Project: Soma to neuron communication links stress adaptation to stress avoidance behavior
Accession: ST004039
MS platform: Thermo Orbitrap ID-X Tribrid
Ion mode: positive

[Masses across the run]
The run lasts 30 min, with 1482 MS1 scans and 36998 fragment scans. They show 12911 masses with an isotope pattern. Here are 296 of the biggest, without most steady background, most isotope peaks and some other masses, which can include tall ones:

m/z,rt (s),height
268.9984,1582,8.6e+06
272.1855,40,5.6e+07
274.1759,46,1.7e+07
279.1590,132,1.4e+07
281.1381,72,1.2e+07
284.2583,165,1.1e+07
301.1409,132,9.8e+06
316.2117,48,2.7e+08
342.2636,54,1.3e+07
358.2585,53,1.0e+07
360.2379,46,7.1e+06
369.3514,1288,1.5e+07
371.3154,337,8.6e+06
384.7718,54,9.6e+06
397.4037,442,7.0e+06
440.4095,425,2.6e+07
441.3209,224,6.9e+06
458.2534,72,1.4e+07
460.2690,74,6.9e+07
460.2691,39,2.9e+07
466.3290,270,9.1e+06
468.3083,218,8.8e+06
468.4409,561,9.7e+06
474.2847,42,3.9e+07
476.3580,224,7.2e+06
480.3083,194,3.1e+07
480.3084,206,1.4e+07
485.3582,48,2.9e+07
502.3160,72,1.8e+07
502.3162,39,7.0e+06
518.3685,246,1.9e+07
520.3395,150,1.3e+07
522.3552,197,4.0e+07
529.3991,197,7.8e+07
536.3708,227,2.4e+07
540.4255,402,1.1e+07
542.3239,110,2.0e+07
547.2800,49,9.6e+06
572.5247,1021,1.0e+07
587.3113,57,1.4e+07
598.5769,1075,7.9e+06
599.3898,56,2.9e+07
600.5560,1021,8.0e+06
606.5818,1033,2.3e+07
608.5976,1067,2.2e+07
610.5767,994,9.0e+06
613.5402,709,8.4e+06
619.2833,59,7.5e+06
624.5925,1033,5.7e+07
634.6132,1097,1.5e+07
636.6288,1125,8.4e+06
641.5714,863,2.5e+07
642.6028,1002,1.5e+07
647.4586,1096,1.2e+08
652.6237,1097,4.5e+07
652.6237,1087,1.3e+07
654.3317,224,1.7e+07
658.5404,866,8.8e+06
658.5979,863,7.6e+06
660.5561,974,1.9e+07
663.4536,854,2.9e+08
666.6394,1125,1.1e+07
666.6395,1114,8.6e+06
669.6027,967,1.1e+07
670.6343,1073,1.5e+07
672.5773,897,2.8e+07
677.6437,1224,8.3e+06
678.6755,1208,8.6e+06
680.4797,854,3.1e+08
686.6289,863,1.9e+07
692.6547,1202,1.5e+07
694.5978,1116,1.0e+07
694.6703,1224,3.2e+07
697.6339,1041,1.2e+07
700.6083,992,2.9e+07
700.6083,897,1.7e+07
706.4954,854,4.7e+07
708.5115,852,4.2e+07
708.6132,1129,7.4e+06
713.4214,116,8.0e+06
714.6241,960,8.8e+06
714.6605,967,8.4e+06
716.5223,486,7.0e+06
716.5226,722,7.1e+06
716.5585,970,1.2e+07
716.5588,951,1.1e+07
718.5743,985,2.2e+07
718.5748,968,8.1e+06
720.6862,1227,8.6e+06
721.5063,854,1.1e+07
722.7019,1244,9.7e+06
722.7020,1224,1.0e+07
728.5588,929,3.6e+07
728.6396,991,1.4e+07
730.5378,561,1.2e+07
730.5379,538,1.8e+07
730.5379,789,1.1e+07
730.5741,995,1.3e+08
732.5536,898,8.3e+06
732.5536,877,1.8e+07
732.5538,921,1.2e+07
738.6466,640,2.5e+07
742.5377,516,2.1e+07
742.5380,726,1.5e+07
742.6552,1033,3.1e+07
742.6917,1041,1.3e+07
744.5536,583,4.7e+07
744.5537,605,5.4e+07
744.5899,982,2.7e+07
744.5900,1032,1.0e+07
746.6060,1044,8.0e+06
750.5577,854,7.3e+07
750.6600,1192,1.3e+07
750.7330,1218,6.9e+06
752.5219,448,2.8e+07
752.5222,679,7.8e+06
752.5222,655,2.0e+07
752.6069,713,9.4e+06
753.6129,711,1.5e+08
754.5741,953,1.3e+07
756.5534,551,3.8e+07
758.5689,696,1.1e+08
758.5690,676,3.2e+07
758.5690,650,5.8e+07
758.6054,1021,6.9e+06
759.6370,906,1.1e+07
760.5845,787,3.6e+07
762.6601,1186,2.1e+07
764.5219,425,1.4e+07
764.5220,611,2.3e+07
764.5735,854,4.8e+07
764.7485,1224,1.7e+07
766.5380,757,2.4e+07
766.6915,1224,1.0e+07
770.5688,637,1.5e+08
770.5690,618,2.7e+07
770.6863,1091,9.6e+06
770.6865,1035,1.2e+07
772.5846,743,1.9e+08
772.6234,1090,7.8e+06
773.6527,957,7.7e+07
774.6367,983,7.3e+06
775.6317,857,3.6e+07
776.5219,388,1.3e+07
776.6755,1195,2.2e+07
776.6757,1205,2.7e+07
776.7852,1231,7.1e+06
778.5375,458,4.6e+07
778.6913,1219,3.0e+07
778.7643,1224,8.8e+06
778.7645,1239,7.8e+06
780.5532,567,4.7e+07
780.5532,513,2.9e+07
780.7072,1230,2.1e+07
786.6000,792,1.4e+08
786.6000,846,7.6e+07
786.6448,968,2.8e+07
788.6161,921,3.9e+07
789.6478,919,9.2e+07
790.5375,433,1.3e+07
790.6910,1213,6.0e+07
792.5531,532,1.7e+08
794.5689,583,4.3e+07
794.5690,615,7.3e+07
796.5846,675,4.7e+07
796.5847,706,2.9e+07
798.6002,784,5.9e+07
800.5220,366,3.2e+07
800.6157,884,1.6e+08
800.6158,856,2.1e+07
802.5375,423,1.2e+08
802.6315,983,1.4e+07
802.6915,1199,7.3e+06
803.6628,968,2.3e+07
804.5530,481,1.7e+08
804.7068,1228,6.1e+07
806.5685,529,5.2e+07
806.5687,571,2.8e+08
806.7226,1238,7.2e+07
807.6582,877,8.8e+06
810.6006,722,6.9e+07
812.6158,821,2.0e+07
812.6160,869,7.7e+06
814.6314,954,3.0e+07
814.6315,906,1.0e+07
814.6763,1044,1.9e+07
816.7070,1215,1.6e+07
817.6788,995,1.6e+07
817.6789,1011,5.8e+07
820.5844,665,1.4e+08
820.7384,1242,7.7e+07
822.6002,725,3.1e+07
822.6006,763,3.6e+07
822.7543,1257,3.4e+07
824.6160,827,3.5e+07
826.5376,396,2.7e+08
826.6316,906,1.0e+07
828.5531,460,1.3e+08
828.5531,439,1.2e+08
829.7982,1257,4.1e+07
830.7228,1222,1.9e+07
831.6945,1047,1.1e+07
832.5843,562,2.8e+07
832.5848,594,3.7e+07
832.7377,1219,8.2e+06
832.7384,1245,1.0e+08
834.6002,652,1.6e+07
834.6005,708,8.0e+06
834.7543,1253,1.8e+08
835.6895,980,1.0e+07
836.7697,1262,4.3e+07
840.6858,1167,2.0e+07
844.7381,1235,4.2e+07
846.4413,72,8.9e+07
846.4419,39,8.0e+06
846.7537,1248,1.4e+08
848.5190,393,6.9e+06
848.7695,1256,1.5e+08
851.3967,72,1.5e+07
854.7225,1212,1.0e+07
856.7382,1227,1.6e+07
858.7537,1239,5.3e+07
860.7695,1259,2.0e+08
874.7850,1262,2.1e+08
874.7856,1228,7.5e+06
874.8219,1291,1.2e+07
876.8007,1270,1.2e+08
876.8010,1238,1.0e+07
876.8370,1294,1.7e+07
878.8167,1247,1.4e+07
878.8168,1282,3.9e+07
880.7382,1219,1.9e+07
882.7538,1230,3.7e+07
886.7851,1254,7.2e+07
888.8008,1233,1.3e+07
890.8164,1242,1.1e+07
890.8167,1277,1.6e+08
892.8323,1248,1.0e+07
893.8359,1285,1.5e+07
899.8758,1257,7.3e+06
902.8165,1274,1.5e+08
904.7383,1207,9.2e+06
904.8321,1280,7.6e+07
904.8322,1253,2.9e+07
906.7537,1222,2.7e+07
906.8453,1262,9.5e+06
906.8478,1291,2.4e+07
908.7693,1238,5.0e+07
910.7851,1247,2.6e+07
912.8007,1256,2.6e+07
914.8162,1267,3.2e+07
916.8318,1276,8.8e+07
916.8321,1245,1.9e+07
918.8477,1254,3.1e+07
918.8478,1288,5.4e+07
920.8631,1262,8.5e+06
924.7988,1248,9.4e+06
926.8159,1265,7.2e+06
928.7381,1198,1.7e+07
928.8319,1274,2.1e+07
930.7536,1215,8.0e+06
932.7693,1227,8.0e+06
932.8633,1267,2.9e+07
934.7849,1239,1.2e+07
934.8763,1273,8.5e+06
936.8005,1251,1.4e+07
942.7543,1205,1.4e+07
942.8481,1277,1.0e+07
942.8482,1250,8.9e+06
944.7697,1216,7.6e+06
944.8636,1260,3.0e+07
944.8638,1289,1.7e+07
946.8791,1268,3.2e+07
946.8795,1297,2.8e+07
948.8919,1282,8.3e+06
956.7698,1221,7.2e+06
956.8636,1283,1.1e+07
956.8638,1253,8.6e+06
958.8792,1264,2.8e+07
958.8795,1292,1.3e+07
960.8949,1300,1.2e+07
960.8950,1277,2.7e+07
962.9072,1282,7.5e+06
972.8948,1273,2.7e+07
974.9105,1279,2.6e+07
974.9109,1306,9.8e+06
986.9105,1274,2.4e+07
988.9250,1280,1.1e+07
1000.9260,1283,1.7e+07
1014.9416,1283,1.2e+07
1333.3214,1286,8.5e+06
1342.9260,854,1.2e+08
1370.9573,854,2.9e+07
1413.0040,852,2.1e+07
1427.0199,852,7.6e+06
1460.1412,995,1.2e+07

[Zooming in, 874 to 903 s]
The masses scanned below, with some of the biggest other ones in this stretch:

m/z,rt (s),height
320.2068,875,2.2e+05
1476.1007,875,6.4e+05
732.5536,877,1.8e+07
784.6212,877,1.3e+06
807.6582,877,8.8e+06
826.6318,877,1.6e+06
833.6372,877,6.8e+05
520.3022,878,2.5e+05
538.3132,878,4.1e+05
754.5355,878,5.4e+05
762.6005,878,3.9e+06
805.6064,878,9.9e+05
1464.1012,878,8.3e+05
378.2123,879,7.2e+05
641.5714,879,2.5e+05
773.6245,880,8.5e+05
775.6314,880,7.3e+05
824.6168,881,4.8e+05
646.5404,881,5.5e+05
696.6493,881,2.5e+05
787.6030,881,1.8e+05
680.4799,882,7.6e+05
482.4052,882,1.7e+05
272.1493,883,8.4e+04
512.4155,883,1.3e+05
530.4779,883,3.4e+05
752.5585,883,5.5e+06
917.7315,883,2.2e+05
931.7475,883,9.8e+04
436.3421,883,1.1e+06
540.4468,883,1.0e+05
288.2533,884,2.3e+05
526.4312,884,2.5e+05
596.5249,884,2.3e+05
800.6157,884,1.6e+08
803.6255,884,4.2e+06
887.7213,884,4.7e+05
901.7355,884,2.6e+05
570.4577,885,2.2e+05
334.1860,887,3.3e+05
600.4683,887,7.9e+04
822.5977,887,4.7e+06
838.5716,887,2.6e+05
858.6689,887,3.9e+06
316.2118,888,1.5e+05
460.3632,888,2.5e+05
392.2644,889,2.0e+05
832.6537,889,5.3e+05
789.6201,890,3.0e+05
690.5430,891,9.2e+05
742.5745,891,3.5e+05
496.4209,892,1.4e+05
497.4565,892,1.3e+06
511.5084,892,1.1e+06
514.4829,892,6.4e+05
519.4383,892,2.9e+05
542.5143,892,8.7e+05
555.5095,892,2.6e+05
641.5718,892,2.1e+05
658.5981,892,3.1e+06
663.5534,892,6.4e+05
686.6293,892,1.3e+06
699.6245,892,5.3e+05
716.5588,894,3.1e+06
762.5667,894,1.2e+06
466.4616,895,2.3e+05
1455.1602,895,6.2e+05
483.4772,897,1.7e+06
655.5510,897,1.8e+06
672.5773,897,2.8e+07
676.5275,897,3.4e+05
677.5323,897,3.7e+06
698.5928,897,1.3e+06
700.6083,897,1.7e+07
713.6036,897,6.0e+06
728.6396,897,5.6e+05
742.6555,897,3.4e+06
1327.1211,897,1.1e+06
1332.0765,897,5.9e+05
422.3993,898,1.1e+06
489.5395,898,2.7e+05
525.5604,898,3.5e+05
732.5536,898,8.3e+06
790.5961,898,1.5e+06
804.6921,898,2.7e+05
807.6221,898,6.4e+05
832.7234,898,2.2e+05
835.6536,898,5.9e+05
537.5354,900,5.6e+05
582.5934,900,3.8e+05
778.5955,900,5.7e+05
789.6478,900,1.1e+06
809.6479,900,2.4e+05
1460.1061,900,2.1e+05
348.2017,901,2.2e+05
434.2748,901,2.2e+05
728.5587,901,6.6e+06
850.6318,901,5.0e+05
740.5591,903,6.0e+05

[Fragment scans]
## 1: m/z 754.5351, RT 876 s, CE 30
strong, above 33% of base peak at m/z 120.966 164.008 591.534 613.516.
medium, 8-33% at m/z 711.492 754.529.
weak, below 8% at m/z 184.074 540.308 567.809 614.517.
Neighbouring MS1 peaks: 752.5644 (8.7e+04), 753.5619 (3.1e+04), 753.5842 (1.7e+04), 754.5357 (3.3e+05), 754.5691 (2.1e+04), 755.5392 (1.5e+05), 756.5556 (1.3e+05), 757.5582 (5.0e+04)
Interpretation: The ion is C40H78NNaO8P+. Estimated probability 0.97. Likely class: Glycerophospholipids.
Annotated peaks:
- 164.008 C2H8NNaO4P+
- 591.534 C38H71O4+
- 613.516 C38H70NaO4+
- 711.492 C38H73NaO8P+ (C2H5N lost)
- 754.529 C40H78NNaO8P+ precursor

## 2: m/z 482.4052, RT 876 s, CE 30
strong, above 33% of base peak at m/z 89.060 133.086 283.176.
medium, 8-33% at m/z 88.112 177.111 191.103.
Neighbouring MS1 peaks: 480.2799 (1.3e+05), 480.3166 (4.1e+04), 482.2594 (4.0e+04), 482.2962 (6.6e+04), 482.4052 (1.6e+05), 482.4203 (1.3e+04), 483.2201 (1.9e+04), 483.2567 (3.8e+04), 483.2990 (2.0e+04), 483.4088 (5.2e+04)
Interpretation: The ion is C25H56NO7+. Estimated probability 0.98. Likely class: Organooxygen compounds.

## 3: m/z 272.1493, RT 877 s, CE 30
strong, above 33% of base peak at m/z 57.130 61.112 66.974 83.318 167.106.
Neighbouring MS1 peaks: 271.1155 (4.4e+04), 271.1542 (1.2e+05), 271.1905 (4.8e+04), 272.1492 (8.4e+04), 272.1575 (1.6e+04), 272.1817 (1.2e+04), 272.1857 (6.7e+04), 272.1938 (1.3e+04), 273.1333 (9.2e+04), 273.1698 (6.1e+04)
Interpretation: The ion is C13H22NO5+. Another ion of the same compound would help confirm this. Much of the strong signal is not assigned to this ion. The spectrum may be mixed.

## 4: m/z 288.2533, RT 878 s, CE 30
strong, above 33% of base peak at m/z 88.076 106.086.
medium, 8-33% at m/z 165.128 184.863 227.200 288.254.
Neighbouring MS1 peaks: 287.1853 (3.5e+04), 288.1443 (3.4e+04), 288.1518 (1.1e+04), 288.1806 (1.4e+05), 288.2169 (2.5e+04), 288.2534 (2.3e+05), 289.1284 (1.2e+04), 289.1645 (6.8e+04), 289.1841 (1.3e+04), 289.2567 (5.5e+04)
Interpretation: Lauryl diethanolamide, CCCCCCCCCCCC(=O)N(CCO)CCO or a close isomer (C16H33NO3, [M+H]+). Estimated probability 0.98. Likely class: Fatty Acyls.
Annotated peaks:
- 88.076 C4H10NO+
- 106.086 C4H12NO2+
- 227.200 C14H27O2+ (C2H7NO lost)
- 288.254 C16H34NO3+ precursor
Structure candidates for C16H33NO3 [M+H]+, most likely first:
- Lauryl diethanolamide, CCCCCCCCCCCC(=O)N(CCO)CCO: 0.16
- none of these: 0.84

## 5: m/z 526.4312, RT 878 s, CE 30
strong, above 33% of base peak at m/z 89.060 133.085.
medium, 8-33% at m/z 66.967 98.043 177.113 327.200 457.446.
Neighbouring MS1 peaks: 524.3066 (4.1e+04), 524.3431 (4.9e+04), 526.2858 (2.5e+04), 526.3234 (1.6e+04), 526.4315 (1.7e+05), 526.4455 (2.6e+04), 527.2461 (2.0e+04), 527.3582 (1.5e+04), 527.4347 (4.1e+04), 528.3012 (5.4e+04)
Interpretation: Likely formula C27H56O8 ([M+NH4]+, ion C27H60NO8+). Estimated probability 0.96. Likely class: Organooxygen compounds.
Structure candidates for C27H56O8 [M+NH4]+, most likely first:
- CCCCCCCCCCCCCOCCOCCOCCOCCOCCOCCOCCO: 0.19
- CCCCCCCCCCCC(C)OCCOCCOCCOCCOCCOCCOCCO (in silico): 0.10
- none of these: 0.71

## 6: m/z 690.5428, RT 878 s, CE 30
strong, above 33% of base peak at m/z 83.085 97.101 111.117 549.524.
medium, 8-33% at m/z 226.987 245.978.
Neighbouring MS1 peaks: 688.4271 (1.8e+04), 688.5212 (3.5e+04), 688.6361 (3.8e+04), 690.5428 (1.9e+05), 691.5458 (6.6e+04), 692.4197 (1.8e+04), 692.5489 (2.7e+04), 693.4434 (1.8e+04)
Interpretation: The ion is C38H77NO7P+. Estimated probability 0.97. Likely class: Glycerophospholipids.
Annotated peaks:
- 83.085 C6H11+
- 97.101 C7H13+
- 111.117 C8H15+
- 549.524 C36H69O3+

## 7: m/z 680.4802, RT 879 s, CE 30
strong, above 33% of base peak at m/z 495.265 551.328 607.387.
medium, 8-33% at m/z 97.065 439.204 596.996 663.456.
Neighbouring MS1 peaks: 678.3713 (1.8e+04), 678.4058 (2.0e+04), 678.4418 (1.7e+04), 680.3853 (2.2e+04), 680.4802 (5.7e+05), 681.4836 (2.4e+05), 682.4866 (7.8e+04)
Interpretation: Tentatively Tris(2,4-di-tert-butylphenyl)phosphate, CC(C)(C)c1ccc(OP(=O)(Oc2ccc(C(C)(C)C)cc2C(C)(C)C)Oc2ccc(C(C)(C)C)cc2C(C)(C)C)c(C(C)(C)C)c1 (C42H63O4P, [M+NH4]+). Estimated probability 0.69.
Annotated peaks:
- 97.065 C6H9O+
- 495.265 C30H40O4P+
- 551.328 C34H48O4P+
Structure candidates for C42H63O4P [M+NH4]+, most likely first:
- Tris(2,4-di-tert-butylphenyl)phosphate, CC(C)(C)c1ccc(OP(=O)(Oc2ccc(C(C)(C)C)cc2C(C)(C)C)Oc2ccc(C(C)(C)C)cc2C(C)(C)C)c(C(C)(C)C)c1: 0.69
- tris(3,5-ditert-butylphenyl) phosphate, CC(C)(C)c1cc(OP(=O)(Oc2cc(C(C)(C)C)cc(C(C)(C)C)c2)Oc2cc(C(C)(C)C)cc(C(C)(C)C)c2)cc(C(C)(C)C)c1: 0.04
- none of these: 0.27

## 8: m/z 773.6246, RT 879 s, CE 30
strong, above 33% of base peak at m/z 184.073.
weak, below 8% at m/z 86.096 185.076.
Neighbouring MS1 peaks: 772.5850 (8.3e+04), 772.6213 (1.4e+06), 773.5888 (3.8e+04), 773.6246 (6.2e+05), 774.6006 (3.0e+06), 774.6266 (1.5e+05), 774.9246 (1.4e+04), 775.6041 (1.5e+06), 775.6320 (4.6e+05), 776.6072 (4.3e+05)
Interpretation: Likely the lipid PC O-36:2 (C44H86NO7P, [M+H]+). The selected precursor is its M+1 isotope peak. Estimated probability 0.80.

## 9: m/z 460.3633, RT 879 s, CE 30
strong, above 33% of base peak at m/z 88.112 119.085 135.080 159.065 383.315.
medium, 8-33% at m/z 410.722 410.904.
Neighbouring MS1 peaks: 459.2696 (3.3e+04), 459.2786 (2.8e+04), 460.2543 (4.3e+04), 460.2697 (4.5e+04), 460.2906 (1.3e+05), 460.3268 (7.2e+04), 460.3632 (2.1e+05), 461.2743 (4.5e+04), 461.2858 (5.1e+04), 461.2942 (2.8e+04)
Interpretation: The ion is C25H50NO6+. Estimated probability 0.99. Likely class: Glycerolipids.
Annotated peaks:
- 119.085 C9H11+
- 135.080 C9H11O+
- 159.065 C7H11O4+
- 383.315 C23H43O4+ (C2H7NO2 lost)

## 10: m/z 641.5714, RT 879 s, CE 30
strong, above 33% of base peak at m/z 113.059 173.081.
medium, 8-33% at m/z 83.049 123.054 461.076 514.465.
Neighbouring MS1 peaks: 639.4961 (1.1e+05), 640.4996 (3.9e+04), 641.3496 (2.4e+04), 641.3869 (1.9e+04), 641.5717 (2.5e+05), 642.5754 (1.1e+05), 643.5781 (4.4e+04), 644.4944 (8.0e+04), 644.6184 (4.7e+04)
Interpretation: Low-mass fragments fit 113.059 C6H9O2+, 83.049 C5H7O+. No formula scored well. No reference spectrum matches.

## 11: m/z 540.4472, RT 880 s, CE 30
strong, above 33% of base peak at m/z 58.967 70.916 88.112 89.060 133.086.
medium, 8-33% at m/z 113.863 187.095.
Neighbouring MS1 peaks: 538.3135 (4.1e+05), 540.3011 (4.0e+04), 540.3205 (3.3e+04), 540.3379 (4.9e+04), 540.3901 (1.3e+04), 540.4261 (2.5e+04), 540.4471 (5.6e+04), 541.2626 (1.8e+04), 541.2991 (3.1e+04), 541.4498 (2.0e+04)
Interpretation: Best ion formula, uncertain: C28H62NO8+. A better scan would help confirm this. Estimated probability 0.70. The spectrum may be mixed.
Annotated peaks:
- 187.095 C9H15O4+

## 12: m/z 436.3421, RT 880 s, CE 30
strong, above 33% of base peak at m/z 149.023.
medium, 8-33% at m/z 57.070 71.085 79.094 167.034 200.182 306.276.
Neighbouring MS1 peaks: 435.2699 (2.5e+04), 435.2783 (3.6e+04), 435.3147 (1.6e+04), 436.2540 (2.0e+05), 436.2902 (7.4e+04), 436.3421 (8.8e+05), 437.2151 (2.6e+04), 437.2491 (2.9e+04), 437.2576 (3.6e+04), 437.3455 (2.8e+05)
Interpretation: Likely formula C26H42O4 ([M+NH4]+, ion C26H46NO4+). Estimated probability 0.91. Likely class: Benzene and substituted derivatives.
Annotated peaks:
- 57.070 C4H9+
- 71.085 C5H11+
- 149.023 C8H5O3+
- 167.034 C8H7O4+
Structure candidates for C26H42O4 [M+NH4]+, most likely first:
- Dinonyl phthalate, CCCCCCCCCOC(=O)c1ccccc1C(=O)OCCCCCCCCC: 0.11
- Octyl decyl phthalate, CCCCCCCCCCOC(=O)c1ccccc1C(=O)OCCCCCCCC: 0.05
- 1-O-heptyl 2-O-undecyl benzene-1,2-dicarboxylate, CCCCCCCCCCCOC(=O)c1ccccc1C(=O)OCCCCCCC: 0.04
- bis(2-ethylheptyl) benzene-1,2-dicarboxylate, CCCCCC(CC)COC(=O)c1ccccc1C(=O)OCC(CC)CCCCC: 0.03
- none of these: 0.77

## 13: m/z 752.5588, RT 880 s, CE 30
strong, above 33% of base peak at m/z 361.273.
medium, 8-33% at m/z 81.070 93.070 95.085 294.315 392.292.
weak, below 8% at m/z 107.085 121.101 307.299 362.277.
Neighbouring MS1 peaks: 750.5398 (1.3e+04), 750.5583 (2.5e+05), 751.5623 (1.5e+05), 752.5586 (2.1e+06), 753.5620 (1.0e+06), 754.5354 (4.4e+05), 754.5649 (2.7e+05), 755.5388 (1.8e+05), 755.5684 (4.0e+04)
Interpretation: The ion is C43H79NO7P+. Estimated probability 1.00.
Annotated peaks:
- 81.070 C6H9+
- 93.070 C7H9+
- 95.085 C7H11+
- 107.085 C8H11+
- 121.101 C9H13+
- 294.315 C20H40N+
- 307.299 C21H39O+
- 361.273 C23H37O3+
- 392.292 C20H43NO4P+

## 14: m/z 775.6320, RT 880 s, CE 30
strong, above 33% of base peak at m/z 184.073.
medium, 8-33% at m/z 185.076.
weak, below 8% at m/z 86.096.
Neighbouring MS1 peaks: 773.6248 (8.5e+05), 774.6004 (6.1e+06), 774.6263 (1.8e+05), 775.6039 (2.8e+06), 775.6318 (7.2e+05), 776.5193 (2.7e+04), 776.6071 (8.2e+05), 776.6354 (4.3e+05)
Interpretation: Likely the lipid SM 38:1;O3 (C43H88N2O7P, [M]+). Estimated probability 0.85. The spectrum may be mixed.
Annotated peaks:
- 184.073 C5H15NO4P+

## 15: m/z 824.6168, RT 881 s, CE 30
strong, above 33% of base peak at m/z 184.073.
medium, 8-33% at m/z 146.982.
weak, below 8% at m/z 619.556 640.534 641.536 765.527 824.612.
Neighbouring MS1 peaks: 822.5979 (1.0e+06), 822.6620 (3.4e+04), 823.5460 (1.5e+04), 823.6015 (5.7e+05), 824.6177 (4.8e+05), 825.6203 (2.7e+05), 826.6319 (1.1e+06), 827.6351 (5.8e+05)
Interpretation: Likely formula C47H86NO8P ([M+H]+, ion C47H87NO8P+). Estimated probability 0.90.
Annotated peaks:
- 184.073 C5H15NO4P+
- 824.612 C47H87NO8P+ precursor

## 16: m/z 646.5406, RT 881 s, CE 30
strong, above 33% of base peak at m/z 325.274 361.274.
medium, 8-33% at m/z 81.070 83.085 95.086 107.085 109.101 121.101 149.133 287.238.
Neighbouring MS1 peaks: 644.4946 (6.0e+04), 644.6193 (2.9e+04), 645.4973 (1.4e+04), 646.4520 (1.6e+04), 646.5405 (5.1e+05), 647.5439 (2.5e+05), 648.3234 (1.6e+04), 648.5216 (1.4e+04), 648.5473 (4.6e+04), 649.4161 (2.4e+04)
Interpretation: Likely formula C40H68O5 ([M+NH4]+, ion C40H72NO5+). Estimated probability 0.97. Likely class: Glycerolipids.
Annotated peaks:
- 81.070 C6H9+
- 83.085 C6H11+
- 95.086 C7H11+
- 107.085 C8H11+
- 109.101 C8H13+
- 121.101 C9H13+
- 149.133 C11H17+
- 325.274 C20H37O3+
- 361.274 C23H37O3+

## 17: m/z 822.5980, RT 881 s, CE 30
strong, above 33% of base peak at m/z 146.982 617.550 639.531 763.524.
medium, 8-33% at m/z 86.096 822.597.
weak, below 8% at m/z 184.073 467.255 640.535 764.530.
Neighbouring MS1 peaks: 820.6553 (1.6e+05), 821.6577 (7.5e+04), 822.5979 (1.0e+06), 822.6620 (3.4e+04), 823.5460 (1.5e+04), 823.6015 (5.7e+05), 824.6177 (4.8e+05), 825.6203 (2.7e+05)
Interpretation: Best ion formula, uncertain: C45H86NNaO8P+.
Annotated peaks:
- 86.096 C5H12N+
- 146.982 C2H5NaO4P+
- 617.550 C40H73O4+
- 763.524 C42H77NaO8P+ (C3H9N lost)
- 822.597 C45H86NNaO8P+ precursor

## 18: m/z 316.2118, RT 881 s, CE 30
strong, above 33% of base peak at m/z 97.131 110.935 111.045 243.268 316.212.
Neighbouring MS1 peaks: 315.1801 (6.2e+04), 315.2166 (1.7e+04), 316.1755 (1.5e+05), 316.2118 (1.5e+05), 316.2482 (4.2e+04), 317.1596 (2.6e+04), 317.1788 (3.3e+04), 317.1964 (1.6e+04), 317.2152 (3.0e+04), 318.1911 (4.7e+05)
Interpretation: Best ion formula, uncertain: C16H30NO5+. A better scan would help confirm this. Much of the strong signal is not assigned to this ion. The spectrum may be mixed.

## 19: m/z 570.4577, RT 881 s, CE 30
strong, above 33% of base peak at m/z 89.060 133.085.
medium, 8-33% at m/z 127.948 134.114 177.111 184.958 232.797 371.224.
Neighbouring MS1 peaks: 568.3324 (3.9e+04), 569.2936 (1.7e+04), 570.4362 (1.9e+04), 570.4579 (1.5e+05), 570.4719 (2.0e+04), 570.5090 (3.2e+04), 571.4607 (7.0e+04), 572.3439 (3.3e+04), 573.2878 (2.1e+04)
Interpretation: Likely formula C29H60O9 ([M+NH4]+, ion C29H64NO9+). Estimated probability 0.92. Likely class: Organooxygen compounds.
Annotated peaks:
- 89.060 C4H9O2+
- 133.085 C6H13O3+
- 177.111 C8H17O4+
Structure candidates for C29H60O9 [M+NH4]+, most likely first:
- CCCCCCCCCCCC(C)OCCOCCOCCOCCOCCOCCOCCOCCO: 0.26
- CCCCCCCCCCCCCOCCOCCOCCOCCOCCOCCOCCOCCO: 0.14
- CCCCCCCCCCC(CC)OCCOCCOCCOCCOCCOCCOCCOCCO (in silico): 0.04
- CCCCCCC(CCCCCC)OCCOCCOCCOCCOCCOCCOCCOCCO (in silico): 0.03
- none of these: 0.53

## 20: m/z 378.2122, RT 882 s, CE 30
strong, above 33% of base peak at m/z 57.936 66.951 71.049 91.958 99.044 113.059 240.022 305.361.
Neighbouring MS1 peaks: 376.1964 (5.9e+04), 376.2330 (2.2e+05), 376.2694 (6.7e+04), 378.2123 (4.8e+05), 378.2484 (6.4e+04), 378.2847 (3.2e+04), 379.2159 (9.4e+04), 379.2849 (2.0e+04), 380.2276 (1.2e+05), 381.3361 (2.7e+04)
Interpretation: Best ion formula, uncertain: C17H32NO8+. A better scan would help confirm this. Much of the strong signal is not assigned to this ion.

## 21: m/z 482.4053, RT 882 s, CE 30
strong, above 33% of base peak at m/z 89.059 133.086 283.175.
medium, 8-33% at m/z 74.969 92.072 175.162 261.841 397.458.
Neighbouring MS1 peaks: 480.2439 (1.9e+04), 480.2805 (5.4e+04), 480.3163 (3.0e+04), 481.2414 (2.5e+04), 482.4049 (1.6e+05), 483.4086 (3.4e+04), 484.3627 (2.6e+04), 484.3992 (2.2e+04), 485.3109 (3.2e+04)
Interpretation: Likely formula C25H52O7 ([M+NH4]+, ion C25H56NO7+). Estimated probability 0.94. Likely class: Organooxygen compounds.
Annotated peaks:
- 283.175 C12H27O7+

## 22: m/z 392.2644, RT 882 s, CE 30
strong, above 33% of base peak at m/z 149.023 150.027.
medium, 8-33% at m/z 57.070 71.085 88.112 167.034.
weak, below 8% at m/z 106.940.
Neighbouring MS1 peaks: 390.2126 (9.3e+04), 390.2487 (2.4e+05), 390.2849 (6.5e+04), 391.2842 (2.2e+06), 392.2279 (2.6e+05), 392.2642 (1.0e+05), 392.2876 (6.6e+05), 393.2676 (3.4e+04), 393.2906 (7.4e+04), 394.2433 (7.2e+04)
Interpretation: Best ion formula, uncertain: C19H38NO7+. The call may need more than this one scan. Estimated probability 0.59. The spectrum may be mixed.
Annotated peaks:
- 57.070 C4H9+
- 71.085 C5H11+
- 149.023 C8H5O3+
- 167.034 C8H7O4+

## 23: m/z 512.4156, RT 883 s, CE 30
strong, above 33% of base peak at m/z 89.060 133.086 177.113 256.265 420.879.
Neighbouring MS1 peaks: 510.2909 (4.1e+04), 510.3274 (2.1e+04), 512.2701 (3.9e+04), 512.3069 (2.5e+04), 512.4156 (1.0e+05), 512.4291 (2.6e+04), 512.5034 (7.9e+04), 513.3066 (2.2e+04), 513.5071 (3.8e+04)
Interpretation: Likely formula C26H54O8 ([M+NH4]+, ion C26H58NO8+). Estimated probability 0.72. The spectrum may be mixed.
Annotated peaks:
- 89.060 C4H9O2+
- 133.086 C6H13O3+
Structure candidates for C26H54O8 [M+NH4]+, most likely first:
- Dodecylheptaglycol, CCCCCCCCCCCCOCCOCCOCCOCCOCCOCCOCCO: 0.26
- none of these: 0.74

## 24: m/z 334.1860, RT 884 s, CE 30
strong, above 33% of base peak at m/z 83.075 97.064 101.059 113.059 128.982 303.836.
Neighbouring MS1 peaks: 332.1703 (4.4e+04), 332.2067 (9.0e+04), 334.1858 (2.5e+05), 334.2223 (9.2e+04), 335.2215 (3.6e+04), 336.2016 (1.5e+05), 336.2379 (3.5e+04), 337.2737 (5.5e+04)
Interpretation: The ion is C15H28NO7+. A better scan would help confirm this. Estimated probability 0.94.
Annotated peaks:
- 97.064 C6H9O+
- 101.059 C5H9O2+
- 113.059 C6H9O2+
- 128.982 C4HO5+

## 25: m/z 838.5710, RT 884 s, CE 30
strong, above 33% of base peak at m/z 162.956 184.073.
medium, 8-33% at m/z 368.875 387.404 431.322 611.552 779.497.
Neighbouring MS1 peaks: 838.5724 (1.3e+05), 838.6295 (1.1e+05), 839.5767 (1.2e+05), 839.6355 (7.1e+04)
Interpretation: Appears at about the same time as scan 17, and together they fit one molecule, C45H86NO8P, as [M+Na]+ there and [M+K]+ here. So this ion is probably C45H86KNO8P+.
Annotated peaks:
- 162.956 C2H5KO4P+
- 779.497 C42H77KO8P+ (C3H9N lost)

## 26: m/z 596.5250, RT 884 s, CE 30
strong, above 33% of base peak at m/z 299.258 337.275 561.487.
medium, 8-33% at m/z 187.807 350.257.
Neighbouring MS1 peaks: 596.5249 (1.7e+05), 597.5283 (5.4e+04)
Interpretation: Level 3: DG 15:0_18:2 | C36H66O5 | [M+NH4]+.
Annotated peaks:
- 299.258 C18H35O3+
- 561.487 C36H65O4+ (H2O + NH3 lost)

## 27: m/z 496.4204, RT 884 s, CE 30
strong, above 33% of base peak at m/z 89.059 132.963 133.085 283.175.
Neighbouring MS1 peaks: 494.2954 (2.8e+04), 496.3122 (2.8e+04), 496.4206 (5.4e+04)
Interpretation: Best ion formula, uncertain: C26H58NO7+. Estimated probability 0.62.
Annotated peaks:
- 283.175 C12H27O7+
Structure candidates for C26H54O7 [M+NH4]+, most likely first:
- 3,6,9,12,15,18-Hexaoxadotriacontan-1-ol, CCCCCCCCCCCCCCOCCOCCOCCOCCOCCOCCO: 0.26
- none of these: 0.74

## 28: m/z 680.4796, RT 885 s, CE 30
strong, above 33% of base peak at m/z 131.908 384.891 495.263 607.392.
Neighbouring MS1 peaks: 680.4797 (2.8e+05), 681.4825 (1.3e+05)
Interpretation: Best ion formula, uncertain: C42H67NO4P+.

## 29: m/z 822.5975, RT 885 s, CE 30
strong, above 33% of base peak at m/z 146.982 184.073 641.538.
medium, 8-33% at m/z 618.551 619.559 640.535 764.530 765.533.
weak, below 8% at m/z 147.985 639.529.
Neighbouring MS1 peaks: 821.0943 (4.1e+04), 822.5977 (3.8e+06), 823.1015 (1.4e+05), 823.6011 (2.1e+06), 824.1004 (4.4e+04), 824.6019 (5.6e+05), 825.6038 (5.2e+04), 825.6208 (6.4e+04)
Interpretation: Best ion formula, uncertain: C45H86NNaO8P+. Estimated probability 0.55.
Annotated peaks:
- 146.982 C2H5NaO4P+

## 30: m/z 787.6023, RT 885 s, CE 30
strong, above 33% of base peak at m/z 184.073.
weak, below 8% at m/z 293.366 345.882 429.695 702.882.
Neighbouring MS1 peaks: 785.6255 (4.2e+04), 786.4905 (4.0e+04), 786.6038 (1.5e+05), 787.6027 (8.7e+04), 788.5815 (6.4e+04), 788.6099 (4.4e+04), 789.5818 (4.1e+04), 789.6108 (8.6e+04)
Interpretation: The ion is C44H85NO8P+. The selected precursor is its M+1 isotope peak. Estimated probability 0.97.

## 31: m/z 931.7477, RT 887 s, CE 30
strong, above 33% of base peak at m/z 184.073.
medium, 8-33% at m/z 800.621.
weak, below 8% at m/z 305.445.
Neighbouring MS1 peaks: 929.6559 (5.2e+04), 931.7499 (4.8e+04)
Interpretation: Tentatively the lipid PS O-46:2 (C52H100NO9P, [M+NH4]+). Estimated probability 0.65.
Annotated peaks:
- 184.073 C5H15NO4P+

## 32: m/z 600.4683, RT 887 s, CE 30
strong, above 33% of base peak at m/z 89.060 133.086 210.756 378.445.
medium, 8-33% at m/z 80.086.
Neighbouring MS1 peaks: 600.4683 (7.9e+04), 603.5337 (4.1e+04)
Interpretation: Tentatively Polidocanol, CCCCCCCCCCCCOCCOCCOCCOCCOCCOCCOCCOCCOCCO or a related isomer (C30H62O10, [M+NH4]+). Estimated probability 0.70. Likely class: Organooxygen compounds.
Annotated peaks:
- 89.060 C4H9O2+
- 133.086 C6H13O3+
Structure candidates for C30H62O10 [M+NH4]+, most likely first:
- Polidocanol, CCCCCCCCCCCCOCCOCCOCCOCCOCCOCCOCCOCCOCCO: 0.32
- CCCCCCOCCOCCOCCOCCOCCOCCOCCOCCOCCOCCCCCC: 0.09
- CCCCCCCOCCOCCOCCOCCOCCOCCOCCOCCOCCOCCCCC: 0.08
- none of these: 0.51

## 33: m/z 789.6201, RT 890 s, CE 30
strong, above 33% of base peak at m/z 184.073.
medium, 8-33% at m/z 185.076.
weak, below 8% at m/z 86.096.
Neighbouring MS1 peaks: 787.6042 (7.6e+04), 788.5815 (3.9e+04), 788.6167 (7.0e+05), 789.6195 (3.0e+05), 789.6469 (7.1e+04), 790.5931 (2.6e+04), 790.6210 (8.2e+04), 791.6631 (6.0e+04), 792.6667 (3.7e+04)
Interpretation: Likely the lipid PC 36:1 (C44H86NO8P, [M+H]+). The selected precursor is its M+1 isotope peak. Estimated probability 0.84.

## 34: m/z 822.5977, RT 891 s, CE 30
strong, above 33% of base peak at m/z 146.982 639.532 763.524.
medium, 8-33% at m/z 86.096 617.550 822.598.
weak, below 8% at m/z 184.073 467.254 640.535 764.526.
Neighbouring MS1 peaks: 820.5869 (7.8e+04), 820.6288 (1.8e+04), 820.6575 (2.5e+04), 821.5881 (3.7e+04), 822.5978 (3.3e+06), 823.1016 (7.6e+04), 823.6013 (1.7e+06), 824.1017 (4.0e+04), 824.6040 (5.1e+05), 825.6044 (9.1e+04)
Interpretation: Best ion formula, uncertain: C45H86NNaO8P+.
Annotated peaks:
- 86.096 C5H12N+
- 146.982 C2H5NaO4P+
- 617.550 C40H73O4+
- 763.524 C42H77NaO8P+ (C3H9N lost)
- 822.598 C45H86NNaO8P+ precursor

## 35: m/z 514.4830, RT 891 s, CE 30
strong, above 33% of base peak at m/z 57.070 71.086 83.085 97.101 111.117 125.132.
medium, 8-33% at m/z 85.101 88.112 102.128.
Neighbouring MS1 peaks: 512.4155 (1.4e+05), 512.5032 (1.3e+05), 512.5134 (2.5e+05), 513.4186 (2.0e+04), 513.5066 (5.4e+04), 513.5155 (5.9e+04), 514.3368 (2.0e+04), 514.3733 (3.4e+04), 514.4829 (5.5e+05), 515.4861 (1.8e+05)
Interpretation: The ion is C31H64NO4+. Estimated probability 0.99.
Annotated peaks:
- 57.070 C4H9+
- 71.086 C5H11+
- 83.085 C6H11+
- 85.101 C6H13+
- 88.112 C5H14N+
- 97.101 C7H13+
- 102.128 C6H16N+
- 111.117 C8H15+
- 125.132 C9H17+

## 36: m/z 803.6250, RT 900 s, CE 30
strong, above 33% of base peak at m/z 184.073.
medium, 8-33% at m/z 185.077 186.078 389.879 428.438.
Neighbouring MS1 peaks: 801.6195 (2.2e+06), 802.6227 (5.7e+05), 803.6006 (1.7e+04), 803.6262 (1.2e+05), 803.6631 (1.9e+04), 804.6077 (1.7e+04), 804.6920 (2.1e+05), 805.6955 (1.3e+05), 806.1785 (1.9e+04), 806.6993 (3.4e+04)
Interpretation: Likely the lipid PC 36:2 (C44H84NO8P, [M+NH4]+). A better scan would help confirm this. Estimated probability 0.77.
Annotated peaks:
- 184.073 C5H15NO4P+

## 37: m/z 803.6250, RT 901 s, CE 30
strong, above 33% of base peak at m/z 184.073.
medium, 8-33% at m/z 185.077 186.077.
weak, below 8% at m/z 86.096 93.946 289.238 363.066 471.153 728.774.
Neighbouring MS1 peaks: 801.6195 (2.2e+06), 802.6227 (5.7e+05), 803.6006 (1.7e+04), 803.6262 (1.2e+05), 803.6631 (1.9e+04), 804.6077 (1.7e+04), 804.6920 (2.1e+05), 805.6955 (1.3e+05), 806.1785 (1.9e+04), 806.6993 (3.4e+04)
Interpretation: Best ion formula, uncertain: C44H88N2O8P+. Another ion of the same compound would help confirm this. Estimated probability 0.85.
Annotated peaks:
- 86.096 C5H12N+
- 184.073 C5H15NO4P+

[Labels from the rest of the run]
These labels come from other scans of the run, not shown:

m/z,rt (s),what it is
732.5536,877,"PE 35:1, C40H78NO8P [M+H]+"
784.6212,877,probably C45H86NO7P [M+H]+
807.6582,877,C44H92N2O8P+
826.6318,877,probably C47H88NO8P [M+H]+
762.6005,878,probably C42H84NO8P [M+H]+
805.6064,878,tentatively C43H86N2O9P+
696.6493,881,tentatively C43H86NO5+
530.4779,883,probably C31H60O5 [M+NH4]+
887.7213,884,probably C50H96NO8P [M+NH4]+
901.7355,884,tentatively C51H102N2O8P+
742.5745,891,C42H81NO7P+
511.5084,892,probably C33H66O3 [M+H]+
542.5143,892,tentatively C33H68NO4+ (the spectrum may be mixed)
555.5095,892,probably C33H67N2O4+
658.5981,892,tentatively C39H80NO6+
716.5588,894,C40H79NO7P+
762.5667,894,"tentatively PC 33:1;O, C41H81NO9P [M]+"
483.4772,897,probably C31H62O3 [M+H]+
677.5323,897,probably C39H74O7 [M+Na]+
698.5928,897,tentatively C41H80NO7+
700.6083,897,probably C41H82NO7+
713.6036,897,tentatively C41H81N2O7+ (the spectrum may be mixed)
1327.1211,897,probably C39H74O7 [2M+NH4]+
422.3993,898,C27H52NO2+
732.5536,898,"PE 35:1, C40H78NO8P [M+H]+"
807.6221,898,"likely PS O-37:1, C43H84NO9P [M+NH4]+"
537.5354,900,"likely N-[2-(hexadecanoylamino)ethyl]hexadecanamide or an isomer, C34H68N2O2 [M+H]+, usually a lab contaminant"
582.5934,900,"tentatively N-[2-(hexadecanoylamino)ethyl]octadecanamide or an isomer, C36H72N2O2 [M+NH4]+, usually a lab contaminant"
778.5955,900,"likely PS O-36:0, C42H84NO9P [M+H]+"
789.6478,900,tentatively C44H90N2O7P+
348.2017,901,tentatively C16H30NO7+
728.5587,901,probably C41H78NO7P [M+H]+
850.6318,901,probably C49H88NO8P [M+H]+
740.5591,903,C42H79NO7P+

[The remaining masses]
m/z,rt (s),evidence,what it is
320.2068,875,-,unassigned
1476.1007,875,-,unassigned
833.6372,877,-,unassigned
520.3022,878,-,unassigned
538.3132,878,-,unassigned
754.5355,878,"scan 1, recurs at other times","C40H78NNaO8P+ (perhaps background, or a peak's tail)"
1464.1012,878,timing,probably [2M+H]+ of the molecule that gives 732.5536 (PE 35:1)
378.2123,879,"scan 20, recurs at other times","tentatively C17H32NO8+ (the spectrum may be mixed) (perhaps background, or a peak's tail)"
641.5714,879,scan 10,unassigned
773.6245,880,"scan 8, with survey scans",probably an isotope peak of 772.6213
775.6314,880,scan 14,"likely SM 38:1;O3, C43H88N2O7P [M]+ (the spectrum may be mixed)"
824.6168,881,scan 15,probably C47H86NO8P [M+H]+
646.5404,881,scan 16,probably C40H68O5 [M+NH4]+
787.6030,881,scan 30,perhaps an isotope peak of C44H85NO8P+
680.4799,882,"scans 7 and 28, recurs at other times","tentatively Tris(2,4-di-tert-butylphenyl)phosphate, C42H63O4P [M+NH4]+, usually a lab contaminant (perhaps background, or a peak's tail)"
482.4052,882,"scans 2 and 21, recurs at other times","probably C25H52O7 [M+NH4]+ (perhaps background, or a peak's tail)"
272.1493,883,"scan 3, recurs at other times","probably C13H22NO5+ (the spectrum may be mixed) (perhaps background, or a peak's tail)"
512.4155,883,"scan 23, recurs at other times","probably C26H54O8 [M+NH4]+ (the spectrum may be mixed) (perhaps background, or a peak's tail)"
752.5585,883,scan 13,C43H79NO7P+
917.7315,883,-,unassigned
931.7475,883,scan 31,"tentatively PS O-46:2, C52H100NO9P [M+NH4]+"
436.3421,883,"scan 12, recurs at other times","probably C26H42O4 [M+NH4]+ (perhaps background, or a peak's tail)"
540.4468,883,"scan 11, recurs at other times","tentatively C28H62NO8+ (the spectrum may be mixed) (perhaps background, or a peak's tail)"
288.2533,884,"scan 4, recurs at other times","Lauryl diethanolamide or an isomer, C16H33NO3 [M+H]+, usually a lab contaminant (perhaps background, or a peak's tail)"
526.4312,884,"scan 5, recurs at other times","probably C27H56O8 [M+NH4]+ (perhaps background, or a peak's tail)"
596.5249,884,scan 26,"DG 15:0_18:2, C36H66O5 [M+NH4]+"
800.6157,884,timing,probably [M+H]+ of the molecule that gives 822.5977 (tentatively C45H86NO8P)
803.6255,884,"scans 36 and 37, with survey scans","probably an isotope peak of 800.6157, and not the ion that its scan alone suggests"
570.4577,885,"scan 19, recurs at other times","probably C29H60O9 [M+NH4]+ (perhaps background, or a peak's tail)"
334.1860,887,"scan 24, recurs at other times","probably C15H28NO7+ (perhaps background, or a peak's tail)"
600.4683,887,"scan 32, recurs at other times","tentatively Polidocanol or an isomer, C30H62O10 [M+NH4]+, usually a lab contaminant (perhaps background, or a peak's tail)"
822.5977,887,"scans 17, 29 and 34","tentatively C45H86NNaO8P+, which with 800.6157 and 838.5716 fits [M+Na]+ of C45H86NO8P"
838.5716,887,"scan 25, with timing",probably [M+K]+ of the molecule that gives 822.5977 (tentatively C45H86NO8P)
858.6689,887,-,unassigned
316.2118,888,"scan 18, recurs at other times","tentatively C16H30NO5+ (the spectrum may be mixed) (perhaps background, or a peak's tail)"
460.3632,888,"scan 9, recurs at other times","C25H50NO6+ (perhaps background, or a peak's tail)"
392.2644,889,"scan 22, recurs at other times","tentatively C19H38NO7+ (the spectrum may be mixed) (perhaps background, or a peak's tail)"
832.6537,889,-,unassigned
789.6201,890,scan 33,perhaps an isotope peak of C44H87NO8P+
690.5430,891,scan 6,C38H77NO7P+
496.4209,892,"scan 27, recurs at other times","tentatively C26H58NO7+ (perhaps background, or a peak's tail)"
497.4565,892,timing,probably [M+H]+ of the molecule that gives 514.4829 (C31H60O4)
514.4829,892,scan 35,"C31H64NO4+, which with 497.4565 and 519.4383 fits [M+NH4]+ of C31H60O4"
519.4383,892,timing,probably [M+Na]+ of the molecule that gives 514.4829 (C31H60O4)
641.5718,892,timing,probably [M+H]+ of the molecule that gives 658.5981 (tentatively C39H76O6)
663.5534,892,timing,probably [M+Na]+ of the molecule that gives 658.5981 (tentatively C39H76O6)
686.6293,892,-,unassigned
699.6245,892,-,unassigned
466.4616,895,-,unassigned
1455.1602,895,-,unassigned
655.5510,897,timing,probably [M+H]+ of the molecule that gives 677.5323 (C39H74O7)
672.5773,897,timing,probably [M+NH4]+ of the molecule that gives 677.5323 (C39H74O7)
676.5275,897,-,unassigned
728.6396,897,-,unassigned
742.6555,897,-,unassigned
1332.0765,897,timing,probably [2M+Na]+ of the molecule that gives 677.5323 (C39H74O7)
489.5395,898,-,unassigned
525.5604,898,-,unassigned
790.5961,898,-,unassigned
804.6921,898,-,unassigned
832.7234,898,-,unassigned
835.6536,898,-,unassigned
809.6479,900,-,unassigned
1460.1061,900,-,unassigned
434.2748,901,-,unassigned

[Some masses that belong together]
- At 877 s, 2 masses probably come from one molecule, PE 35:1 (C40H78NO8P): 732.5536 [M+H]+ and 1464.1012 [2M+H]+.
- At 887 s, 3 masses probably come from one molecule, C45H86NO8P: 822.5977 [M+Na]+, 800.6157 [M+H]+ and 838.5716 [M+K]+.
- At 892 s, 3 masses probably come from one molecule, C31H60O4: 514.4829 [M+NH4]+, 497.4565 [M+H]+ and 519.4383 [M+Na]+.
- At 892 s, 3 masses probably come from one molecule, C39H76O6: 658.5981 [M+NH4]+, 641.5718 [M+H]+ and 663.5534 [M+Na]+.
- At 897 s, 4 masses probably come from one molecule, C39H74O7: 677.5323 [M+Na]+, 655.5510 [M+H]+, 672.5773 [M+NH4]+ and 1332.0765 [2M+Na]+.